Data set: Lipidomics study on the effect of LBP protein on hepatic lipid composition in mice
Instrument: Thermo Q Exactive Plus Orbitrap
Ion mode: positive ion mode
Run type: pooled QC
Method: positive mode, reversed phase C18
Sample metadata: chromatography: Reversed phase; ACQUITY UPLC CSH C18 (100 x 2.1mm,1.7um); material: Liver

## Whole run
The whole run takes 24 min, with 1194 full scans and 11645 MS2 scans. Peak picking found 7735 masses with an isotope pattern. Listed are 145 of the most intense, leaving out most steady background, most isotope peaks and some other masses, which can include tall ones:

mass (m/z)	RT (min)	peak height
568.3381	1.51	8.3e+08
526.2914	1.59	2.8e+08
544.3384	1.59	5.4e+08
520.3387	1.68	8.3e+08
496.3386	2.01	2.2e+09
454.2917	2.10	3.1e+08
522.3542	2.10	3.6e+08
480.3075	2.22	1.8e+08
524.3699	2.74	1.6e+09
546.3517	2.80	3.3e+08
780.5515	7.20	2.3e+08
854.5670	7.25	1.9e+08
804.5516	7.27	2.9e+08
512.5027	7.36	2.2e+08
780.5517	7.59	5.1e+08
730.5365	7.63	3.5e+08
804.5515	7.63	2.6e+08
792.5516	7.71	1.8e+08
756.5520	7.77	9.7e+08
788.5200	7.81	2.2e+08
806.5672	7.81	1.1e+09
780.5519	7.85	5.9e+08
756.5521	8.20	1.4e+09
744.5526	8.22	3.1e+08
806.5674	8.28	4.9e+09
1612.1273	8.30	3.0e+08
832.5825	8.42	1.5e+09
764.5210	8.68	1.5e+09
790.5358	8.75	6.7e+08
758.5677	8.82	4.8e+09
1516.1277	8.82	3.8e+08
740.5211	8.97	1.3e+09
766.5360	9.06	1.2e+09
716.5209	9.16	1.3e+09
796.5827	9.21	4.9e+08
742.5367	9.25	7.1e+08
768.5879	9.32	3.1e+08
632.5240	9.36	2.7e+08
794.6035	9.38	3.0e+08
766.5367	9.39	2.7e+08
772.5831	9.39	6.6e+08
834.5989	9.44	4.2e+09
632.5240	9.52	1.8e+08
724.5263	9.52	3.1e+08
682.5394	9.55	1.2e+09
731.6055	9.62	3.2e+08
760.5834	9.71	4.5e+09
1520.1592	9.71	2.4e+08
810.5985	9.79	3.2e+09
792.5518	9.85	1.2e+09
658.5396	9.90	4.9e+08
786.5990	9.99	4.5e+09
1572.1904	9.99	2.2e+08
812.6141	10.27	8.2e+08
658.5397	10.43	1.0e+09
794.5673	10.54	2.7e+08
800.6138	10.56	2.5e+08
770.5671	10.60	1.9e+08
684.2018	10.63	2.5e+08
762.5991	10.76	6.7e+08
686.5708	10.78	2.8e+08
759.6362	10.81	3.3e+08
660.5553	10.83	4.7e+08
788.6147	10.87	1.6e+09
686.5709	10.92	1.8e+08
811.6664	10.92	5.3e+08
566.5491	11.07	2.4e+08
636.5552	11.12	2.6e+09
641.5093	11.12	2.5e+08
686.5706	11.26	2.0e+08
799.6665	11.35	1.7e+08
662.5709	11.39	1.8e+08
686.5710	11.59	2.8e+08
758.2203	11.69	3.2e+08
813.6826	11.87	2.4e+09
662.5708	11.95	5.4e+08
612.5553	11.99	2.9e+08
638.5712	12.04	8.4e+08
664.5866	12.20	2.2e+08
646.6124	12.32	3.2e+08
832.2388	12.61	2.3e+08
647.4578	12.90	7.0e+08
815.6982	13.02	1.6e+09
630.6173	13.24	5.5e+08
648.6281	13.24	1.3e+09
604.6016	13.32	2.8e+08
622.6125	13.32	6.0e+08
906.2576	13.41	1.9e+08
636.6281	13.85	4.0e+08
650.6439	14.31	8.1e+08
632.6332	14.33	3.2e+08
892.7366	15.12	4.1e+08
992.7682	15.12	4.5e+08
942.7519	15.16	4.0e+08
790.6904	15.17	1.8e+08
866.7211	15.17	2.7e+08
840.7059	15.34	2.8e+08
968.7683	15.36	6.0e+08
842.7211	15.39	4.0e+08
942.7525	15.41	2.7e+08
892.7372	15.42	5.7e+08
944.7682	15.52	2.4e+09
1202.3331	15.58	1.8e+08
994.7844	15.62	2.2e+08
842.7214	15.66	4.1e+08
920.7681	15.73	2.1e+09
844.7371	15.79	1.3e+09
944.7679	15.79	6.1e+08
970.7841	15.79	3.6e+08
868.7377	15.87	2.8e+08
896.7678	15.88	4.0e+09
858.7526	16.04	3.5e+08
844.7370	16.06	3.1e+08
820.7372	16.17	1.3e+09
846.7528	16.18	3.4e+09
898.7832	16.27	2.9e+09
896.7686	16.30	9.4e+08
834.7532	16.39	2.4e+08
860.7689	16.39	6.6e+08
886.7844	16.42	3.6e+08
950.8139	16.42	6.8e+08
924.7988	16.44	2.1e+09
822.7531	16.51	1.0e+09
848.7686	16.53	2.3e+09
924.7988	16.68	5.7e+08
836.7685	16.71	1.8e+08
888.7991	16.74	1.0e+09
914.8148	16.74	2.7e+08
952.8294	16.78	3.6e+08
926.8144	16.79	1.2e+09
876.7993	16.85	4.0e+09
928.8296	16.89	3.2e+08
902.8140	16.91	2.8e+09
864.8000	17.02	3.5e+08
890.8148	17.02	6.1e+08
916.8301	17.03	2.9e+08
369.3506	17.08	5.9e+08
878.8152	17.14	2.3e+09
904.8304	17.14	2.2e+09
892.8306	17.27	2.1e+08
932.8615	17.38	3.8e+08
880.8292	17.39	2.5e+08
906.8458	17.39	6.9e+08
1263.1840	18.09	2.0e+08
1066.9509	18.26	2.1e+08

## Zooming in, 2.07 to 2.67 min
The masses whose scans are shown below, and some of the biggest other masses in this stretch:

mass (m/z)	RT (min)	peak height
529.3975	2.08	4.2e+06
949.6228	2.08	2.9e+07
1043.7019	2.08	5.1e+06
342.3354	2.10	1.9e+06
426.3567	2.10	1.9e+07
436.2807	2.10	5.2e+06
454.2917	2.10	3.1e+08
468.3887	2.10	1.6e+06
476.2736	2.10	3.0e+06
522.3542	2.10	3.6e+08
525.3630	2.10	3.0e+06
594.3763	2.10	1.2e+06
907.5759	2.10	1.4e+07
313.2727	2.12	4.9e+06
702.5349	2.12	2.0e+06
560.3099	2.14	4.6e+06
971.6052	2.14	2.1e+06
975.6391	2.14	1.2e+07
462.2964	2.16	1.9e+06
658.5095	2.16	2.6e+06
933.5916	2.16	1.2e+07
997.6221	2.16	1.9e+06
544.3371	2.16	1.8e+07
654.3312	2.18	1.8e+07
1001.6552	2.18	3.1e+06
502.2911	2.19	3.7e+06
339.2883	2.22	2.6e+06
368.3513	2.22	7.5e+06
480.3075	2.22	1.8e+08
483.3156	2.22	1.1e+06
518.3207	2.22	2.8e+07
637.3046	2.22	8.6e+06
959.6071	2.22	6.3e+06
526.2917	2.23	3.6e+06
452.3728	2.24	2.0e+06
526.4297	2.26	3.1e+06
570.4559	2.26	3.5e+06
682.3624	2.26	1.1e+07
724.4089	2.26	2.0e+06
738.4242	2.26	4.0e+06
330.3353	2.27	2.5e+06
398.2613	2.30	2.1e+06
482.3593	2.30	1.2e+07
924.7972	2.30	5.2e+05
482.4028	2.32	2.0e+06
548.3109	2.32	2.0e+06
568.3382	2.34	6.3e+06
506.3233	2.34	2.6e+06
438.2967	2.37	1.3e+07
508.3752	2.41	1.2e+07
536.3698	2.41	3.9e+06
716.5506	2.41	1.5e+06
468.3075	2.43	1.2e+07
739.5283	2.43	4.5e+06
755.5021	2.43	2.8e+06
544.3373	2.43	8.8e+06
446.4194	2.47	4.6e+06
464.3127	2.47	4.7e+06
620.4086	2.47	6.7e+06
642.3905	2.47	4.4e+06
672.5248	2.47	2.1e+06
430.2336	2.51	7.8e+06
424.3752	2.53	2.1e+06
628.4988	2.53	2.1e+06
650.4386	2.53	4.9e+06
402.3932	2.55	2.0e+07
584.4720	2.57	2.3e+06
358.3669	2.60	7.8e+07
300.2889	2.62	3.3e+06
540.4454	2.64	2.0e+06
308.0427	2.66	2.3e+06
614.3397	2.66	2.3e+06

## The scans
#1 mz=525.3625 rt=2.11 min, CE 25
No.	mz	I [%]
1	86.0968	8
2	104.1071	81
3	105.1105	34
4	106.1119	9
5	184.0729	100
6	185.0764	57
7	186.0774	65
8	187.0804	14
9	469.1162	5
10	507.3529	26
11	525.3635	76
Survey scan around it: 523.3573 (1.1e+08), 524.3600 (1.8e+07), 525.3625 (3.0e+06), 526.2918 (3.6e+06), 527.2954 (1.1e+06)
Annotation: Mass differences fit H2O to 507.3529. Low-mass fragments fit 104.1071 C5H14NO+, 86.0968 C5H12N+. No formula scored well. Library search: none. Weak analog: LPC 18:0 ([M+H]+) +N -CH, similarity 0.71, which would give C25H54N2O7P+.

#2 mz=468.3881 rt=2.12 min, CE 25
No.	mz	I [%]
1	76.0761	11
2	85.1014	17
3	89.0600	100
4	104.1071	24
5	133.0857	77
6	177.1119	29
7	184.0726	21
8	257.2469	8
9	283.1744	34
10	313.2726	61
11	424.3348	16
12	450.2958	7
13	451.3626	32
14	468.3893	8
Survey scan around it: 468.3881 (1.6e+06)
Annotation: Mass differences fit NH3 to 451.3626. Fragment formulas: 451.3626 C24H51O7+, 283.1744 C12H27O7+. Best ion formula, uncertain: C24H54NO7+. (p = 0.76)

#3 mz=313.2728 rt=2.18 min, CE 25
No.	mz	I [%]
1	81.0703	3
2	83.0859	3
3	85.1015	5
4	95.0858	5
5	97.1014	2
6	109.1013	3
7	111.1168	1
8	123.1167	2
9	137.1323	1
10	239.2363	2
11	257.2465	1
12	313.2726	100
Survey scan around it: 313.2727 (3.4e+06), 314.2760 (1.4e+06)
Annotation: Composition C19H37O3+; not identified further. (p = 1.00) Class: Glycerolipids. Possibly formed in the source.

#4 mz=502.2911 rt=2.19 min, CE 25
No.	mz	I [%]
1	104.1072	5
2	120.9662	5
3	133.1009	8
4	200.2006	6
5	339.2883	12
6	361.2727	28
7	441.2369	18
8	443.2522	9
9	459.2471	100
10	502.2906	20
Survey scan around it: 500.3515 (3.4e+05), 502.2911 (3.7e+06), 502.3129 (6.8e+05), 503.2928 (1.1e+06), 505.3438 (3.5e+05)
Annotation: Best ion formula, uncertain: C23H46NNaO7P+. (p = 0.65) Class: Glycerophospholipids.

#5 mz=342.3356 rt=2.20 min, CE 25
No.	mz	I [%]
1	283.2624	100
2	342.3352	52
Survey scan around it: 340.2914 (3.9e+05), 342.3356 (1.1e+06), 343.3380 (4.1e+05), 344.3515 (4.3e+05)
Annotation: Composition C21H44NO2+; not identified further. (p = 0.91)

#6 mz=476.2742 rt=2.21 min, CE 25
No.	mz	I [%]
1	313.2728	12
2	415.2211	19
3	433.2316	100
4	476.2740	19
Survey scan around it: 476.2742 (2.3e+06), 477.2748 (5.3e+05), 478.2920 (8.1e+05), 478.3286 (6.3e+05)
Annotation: C21H44NO7P, seen as [M+Na]+: LPE 16:0. Branching and the place of the chain on the backbone are not determined.

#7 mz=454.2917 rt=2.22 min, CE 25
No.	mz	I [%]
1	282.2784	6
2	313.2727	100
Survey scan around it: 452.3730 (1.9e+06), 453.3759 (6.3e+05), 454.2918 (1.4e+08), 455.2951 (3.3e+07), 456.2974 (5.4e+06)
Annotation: Elutes with scan 6, and the two masses fit one molecule, C21H44NO7P, as [M+Na]+ there and [M+H]+ here. LPE 16:0, C21H44NO7P, [M+H]+; lysophosphatidylethanolamine by its class-specific fragments.

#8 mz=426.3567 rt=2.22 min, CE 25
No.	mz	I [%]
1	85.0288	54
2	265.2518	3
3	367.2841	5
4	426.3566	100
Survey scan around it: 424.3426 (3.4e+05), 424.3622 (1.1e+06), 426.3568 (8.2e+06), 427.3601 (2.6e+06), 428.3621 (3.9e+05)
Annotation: Composition C25H48NO4+; not identified further. (p = 1.00)

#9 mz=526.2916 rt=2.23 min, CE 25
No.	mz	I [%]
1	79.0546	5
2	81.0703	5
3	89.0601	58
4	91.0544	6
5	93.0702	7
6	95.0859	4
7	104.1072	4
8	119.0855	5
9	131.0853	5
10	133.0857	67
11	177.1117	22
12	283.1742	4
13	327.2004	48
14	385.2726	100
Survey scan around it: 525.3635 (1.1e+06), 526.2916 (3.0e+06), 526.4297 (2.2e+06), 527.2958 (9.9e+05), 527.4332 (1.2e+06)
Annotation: Assigned product ions: 93.0702 C7H9+, 91.0544 C7H7+, 79.0546 C6H7+. Level 3: LPE 22:6 | C27H44NO7P | [M+H]+. Double-bond position and branching are not determined.

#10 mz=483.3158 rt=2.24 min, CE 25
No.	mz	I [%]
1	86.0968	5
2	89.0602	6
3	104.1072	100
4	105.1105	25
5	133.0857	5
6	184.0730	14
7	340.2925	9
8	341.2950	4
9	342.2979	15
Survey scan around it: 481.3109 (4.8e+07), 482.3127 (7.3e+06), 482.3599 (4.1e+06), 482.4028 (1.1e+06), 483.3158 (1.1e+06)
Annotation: Mass differences fit C2H8NO4P to 342.2979. Low-mass fragments fit 104.1072 C5H14NO+, 89.0602 C4H9O2+. No formula scored well. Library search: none.

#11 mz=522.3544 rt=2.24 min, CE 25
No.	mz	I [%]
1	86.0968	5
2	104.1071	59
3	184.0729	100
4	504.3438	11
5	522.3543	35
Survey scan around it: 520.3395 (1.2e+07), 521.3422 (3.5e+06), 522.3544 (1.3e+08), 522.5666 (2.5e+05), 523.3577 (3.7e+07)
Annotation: lysophosphatidylcholine; LPC 18:1; C26H52NO7P; [M+H]+.

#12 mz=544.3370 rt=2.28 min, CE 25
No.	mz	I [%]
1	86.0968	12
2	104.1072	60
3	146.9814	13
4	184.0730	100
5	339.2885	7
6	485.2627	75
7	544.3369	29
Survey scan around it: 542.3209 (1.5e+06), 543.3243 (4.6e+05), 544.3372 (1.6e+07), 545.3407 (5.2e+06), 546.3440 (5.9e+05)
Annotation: Composition C26H52NNaO7P+; not identified further. (p = 1.00) Class: Glycerophospholipids.

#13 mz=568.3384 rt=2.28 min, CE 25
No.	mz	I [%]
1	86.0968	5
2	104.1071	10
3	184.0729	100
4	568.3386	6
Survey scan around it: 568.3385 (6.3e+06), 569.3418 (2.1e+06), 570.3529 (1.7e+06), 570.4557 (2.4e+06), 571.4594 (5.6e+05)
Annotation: Level 3: LPC 22:6 | C30H50NO7P | [M+H]+. The chain is known only by its carbons and double bonds.

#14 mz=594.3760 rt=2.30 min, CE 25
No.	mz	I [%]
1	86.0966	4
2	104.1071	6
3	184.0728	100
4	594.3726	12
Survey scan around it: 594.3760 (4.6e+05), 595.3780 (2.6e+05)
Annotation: Fragment formulas: 184.0728 C5H15NO4P+, 104.1071 C5H14NO+. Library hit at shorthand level: PC 21:1;O | C29H56NO9P | [M+H]+.

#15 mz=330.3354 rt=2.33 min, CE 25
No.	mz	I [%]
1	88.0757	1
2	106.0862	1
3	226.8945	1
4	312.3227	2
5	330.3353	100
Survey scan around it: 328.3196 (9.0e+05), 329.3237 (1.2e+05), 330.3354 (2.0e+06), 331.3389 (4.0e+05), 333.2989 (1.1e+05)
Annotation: Composition C20H44NO2+; not identified further. A better scan would help confirm this.

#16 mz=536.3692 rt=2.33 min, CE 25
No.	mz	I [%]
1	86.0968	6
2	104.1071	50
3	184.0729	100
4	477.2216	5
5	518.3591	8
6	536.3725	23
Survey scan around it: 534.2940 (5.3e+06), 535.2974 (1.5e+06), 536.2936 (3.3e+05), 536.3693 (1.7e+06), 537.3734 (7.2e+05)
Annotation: Lipid: LPC 19:1 (C27H54NO7P, [M+H]+). Double-bond position and branching are not determined.

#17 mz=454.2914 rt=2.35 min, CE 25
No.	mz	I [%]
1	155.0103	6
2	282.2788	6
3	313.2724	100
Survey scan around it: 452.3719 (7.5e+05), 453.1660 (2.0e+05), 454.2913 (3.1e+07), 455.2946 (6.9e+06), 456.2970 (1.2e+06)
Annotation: Elutes with scan 6, and together they fit one molecule, C21H44NO7P, as [M+Na]+ there and [M+H]+ here. [M+H]+ of LPE 16:0, C21H44NO7P (rule-based lipid annotation). The spectrum gives chain length, not branching or attachment site.

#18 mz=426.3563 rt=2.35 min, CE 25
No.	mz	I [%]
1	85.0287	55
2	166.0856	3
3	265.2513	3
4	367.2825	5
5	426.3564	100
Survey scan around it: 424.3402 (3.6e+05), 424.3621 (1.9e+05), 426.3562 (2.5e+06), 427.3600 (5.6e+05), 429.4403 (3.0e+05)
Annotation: Composition C25H48NO4+; not identified further. (p = 1.00)

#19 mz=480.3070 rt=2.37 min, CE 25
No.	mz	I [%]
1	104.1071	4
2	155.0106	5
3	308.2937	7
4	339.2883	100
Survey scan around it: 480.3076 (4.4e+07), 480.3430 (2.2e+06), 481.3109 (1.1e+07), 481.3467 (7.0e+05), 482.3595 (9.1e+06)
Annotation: Fragments are those of a lysophosphatidylethanolamine. Mass fits LPE 18:1, C23H46NO7P, as [M+H]+. The chain is known only by its carbons and double bonds.

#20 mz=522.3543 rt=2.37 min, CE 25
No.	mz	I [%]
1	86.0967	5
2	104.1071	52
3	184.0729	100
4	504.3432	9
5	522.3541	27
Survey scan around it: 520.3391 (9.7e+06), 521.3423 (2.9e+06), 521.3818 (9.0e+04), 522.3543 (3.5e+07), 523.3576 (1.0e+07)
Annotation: Peaks explained: 184.0729 C5H15NO4P+, 104.1071 C5H14NO+, 86.0967 C5H12N+. [M+H]+ of LPC 18:1, C26H52NO7P (rule-based lipid annotation). Double-bond position and branching are not determined.

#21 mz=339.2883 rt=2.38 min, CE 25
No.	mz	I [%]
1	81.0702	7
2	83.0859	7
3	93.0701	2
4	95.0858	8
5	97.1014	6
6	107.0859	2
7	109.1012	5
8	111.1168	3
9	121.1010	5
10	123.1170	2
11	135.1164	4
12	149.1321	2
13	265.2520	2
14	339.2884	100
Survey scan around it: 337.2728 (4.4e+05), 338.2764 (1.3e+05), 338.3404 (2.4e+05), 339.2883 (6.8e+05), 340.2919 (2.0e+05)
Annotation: Composition C21H39O3+; not identified further. Possibly formed in the source. (p = 1.00)

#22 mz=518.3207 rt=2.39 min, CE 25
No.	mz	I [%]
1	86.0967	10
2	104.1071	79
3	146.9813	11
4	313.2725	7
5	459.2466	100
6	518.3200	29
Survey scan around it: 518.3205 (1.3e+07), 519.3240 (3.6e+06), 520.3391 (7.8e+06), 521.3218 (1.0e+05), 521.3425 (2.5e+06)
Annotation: Peaks explained: 146.9813 C2H5NaO4P+, 104.1071 C5H14NO+, 86.0967 C5H12N+. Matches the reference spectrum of LPC 16:0: C24H50NO7P, ion [M+Na]+.

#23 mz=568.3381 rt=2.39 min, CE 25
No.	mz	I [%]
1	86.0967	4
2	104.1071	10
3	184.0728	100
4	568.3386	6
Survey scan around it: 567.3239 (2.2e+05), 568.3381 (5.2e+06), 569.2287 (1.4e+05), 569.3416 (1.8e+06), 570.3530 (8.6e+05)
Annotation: Level 3: LPC 22:6 | C30H50NO7P | [M+H]+. The chain is known only by its carbons and double bonds.

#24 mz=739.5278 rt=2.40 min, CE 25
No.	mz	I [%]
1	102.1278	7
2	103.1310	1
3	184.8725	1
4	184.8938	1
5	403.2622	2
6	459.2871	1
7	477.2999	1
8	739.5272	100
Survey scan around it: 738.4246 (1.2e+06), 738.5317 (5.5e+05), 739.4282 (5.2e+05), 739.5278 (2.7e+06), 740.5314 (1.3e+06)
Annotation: Low-mass fragments fit 102.1278 C6H16N+. Ranked ion formulas (unconfirmed): C41H77N2O5P2+, score 0.16. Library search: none.

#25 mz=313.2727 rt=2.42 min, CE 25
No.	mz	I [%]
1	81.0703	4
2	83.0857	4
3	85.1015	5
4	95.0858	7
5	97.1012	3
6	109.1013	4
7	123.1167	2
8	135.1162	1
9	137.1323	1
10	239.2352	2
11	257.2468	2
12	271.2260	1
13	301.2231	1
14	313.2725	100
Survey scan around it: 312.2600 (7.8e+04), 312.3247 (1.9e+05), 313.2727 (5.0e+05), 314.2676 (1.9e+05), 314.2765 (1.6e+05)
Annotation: Peaks explained: 109.1013 C8H13+, 97.1012 C7H13+, 95.0858 C7H11+, 85.1015 C6H13+, 83.0857 C6H11+, 81.0703 C6H9+. Composition C19H37O3+; not identified further. (p = 1.00) Class: Glycerolipids. Possibly formed in the source.

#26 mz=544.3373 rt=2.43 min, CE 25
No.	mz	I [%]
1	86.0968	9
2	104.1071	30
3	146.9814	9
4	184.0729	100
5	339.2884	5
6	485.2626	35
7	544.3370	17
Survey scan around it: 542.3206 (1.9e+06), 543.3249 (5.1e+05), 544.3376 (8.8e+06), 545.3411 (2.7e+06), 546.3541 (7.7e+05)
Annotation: Assigned product ions: 485.2626 C23H43NaO7P+, 146.9814 C2H5NaO4P+, 104.1071 C5H14NO+, 86.0968 C5H12N+. Composition C26H52NNaO7P+; not identified further. (p = 1.00)

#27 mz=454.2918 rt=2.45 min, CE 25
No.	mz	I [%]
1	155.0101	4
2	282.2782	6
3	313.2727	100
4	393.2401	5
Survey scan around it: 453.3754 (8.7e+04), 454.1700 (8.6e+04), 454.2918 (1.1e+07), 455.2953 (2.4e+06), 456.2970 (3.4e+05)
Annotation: This mass peaks at the same time as that of scan 6, and the two masses fit one molecule, C21H44NO7P, as [M+Na]+ there and [M+H]+ here. Peaks explained: 393.2401 C19H38O6P+, 155.0101 C3H8O5P+. Level 3: LPE 16:0 | C21H44NO7P | [M+H]+. The spectrum gives chain length, not branching or attachment site.

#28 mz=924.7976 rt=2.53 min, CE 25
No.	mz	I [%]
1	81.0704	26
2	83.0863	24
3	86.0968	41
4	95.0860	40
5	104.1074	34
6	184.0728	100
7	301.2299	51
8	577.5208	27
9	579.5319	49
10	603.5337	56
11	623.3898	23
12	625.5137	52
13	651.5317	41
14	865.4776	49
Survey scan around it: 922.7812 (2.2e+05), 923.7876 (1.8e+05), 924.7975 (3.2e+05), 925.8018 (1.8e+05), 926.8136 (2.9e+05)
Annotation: Low-mass fragments fit 104.1074 C5H14NO+, 95.0860 C7H11+, 86.0968 C5H12N+, 83.0863 C6H11+, 81.0704 C6H9+. No formula scored well. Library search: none.

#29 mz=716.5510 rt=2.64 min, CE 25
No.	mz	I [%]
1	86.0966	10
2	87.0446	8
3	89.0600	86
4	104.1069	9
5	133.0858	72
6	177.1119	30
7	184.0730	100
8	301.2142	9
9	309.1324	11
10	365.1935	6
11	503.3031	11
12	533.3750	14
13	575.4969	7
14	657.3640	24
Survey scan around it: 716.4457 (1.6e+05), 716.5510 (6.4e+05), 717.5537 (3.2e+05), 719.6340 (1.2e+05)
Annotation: Low-mass fragments fit 104.1069 C5H14NO+, 89.0600 C4H9O2+, 87.0446 C4H7O2+, 86.0966 C5H12N+. No formula scored well. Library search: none.

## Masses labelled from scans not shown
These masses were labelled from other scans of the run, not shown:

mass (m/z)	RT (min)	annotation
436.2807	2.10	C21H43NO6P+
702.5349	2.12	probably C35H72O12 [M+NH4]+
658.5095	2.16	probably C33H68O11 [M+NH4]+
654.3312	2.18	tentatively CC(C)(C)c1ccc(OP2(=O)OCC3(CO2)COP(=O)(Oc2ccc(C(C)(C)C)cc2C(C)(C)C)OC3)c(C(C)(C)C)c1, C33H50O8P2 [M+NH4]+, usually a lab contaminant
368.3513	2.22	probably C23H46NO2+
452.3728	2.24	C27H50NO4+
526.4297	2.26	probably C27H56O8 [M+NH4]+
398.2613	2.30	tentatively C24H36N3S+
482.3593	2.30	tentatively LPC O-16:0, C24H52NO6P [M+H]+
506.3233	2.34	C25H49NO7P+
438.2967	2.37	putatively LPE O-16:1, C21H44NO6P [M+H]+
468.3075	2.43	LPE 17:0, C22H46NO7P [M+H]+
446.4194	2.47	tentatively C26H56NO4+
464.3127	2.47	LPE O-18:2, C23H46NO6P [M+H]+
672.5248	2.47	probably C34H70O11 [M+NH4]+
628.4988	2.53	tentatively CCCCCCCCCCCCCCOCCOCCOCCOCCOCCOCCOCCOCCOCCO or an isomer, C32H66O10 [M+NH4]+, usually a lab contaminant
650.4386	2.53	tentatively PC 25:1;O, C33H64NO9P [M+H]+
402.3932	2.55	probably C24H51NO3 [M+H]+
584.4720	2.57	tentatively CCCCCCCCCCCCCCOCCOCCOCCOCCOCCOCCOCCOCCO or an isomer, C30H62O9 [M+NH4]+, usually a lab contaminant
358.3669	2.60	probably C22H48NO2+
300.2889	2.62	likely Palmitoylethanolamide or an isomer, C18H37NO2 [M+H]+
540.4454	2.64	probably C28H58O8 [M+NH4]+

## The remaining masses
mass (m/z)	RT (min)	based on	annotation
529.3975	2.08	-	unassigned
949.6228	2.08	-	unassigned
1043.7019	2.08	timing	probably [2M+H]+ of the molecule that gives 522.3542 (LPC 18:1)
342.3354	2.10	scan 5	C21H44NO2+
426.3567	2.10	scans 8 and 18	C25H48NO4+
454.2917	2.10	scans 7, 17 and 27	LPE 16:0, C21H44NO7P [M+H]+
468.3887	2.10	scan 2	tentatively C24H54NO7+
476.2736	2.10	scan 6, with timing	probably [M+Na]+ of the molecule that gives 454.2917 (LPE 16:0)
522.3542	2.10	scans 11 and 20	LPC 18:1, C26H52NO7P [M+H]+
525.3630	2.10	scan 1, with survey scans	probably an isotope peak of 522.3542
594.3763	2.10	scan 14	putatively PC 21:1;O, C29H56NO9P [M+H]+
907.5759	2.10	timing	probably [2M+H]+ of the molecule that gives 454.2917 (LPE 16:0)
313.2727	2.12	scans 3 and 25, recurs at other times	C19H37O3+ (perhaps background, or a peak's tail)
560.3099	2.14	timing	probably [M+K]+ of the molecule that gives 522.3542 (LPC 18:1)
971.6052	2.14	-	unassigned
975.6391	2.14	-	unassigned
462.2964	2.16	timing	probably [M+H-H2O]+ of the molecule that gives 480.3075 (LPE 18:1)
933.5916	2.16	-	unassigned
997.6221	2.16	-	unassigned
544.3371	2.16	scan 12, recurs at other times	C26H52NNaO7P+ (perhaps background, or a peak's tail)
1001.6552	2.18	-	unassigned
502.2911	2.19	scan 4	tentatively C23H46NNaO7P+
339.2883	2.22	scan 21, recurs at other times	C21H39O3+ (perhaps background, or a peak's tail)
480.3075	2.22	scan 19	LPE 18:1, C23H46NO7P [M+H]+
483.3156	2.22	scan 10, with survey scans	probably an isotope peak of 480.3075
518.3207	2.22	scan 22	putatively LPC 16:0, C24H50NO7P [M+Na]+
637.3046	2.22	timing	probably [M+H]+ of the molecule that gives 654.3312 (C33H50O8P2), usually a lab contaminant
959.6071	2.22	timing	probably [2M+H]+ of the molecule that gives 480.3075 (LPE 18:1)
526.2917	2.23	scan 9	LPE 22:6, C27H44NO7P [M+H]+
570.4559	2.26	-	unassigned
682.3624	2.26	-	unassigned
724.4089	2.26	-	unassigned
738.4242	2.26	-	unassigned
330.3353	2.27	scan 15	probably C20H44NO2+
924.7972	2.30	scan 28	unassigned
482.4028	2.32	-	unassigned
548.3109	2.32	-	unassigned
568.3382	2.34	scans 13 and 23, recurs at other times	LPC 22:6, C30H50NO7P [M+H]+ (perhaps background, or a peak's tail)
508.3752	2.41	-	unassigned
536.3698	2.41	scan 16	LPC 19:1, C27H54NO7P [M+H]+
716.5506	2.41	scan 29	unassigned
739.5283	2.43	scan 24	unassigned
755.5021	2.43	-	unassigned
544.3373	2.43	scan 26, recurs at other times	C26H52NNaO7P+ (perhaps background, or a peak's tail)
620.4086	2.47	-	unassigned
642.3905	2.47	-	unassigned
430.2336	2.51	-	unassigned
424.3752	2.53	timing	probably [M+Na]+ of the molecule that gives 402.3932 (C24H51NO3)
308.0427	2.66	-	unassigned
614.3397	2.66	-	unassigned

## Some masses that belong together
- At 2.10 min, 3 masses probably come from one molecule, LPC 18:1 (C26H52NO7P): 522.3542 [M+H]+, 560.3099 [M+K]+ and 1043.7019 [2M+H]+.
- At 2.10 min, 3 masses probably come from one molecule, LPE 16:0 (C21H44NO7P): 454.2917 [M+H]+, 476.2736 [M+Na]+ and 907.5759 [2M+H]+.
- At 2.18 min, 2 masses probably come from one molecule, tentatively CC(C)(C)c1ccc(OP2(=O)OCC3(CO2)COP(=O)(Oc2ccc(C(C)(C)C)cc2C(C)(C)C)OC3)c(C(C)(C)C)c1 (C33H50O8P2), usually a lab contaminant: 654.3312 [M+NH4]+ and 637.3046 [M+H]+.
- At 2.22 min, 3 masses probably come from one molecule, LPE 18:1 (C23H46NO7P): 480.3075 [M+H]+, 462.2964 [M+H-H2O]+ and 959.6071 [2M+H]+.
- At 2.55 min, 2 masses probably come from one molecule, C24H51NO3: 402.3932 [M+H]+ and 424.3752 [M+Na]+.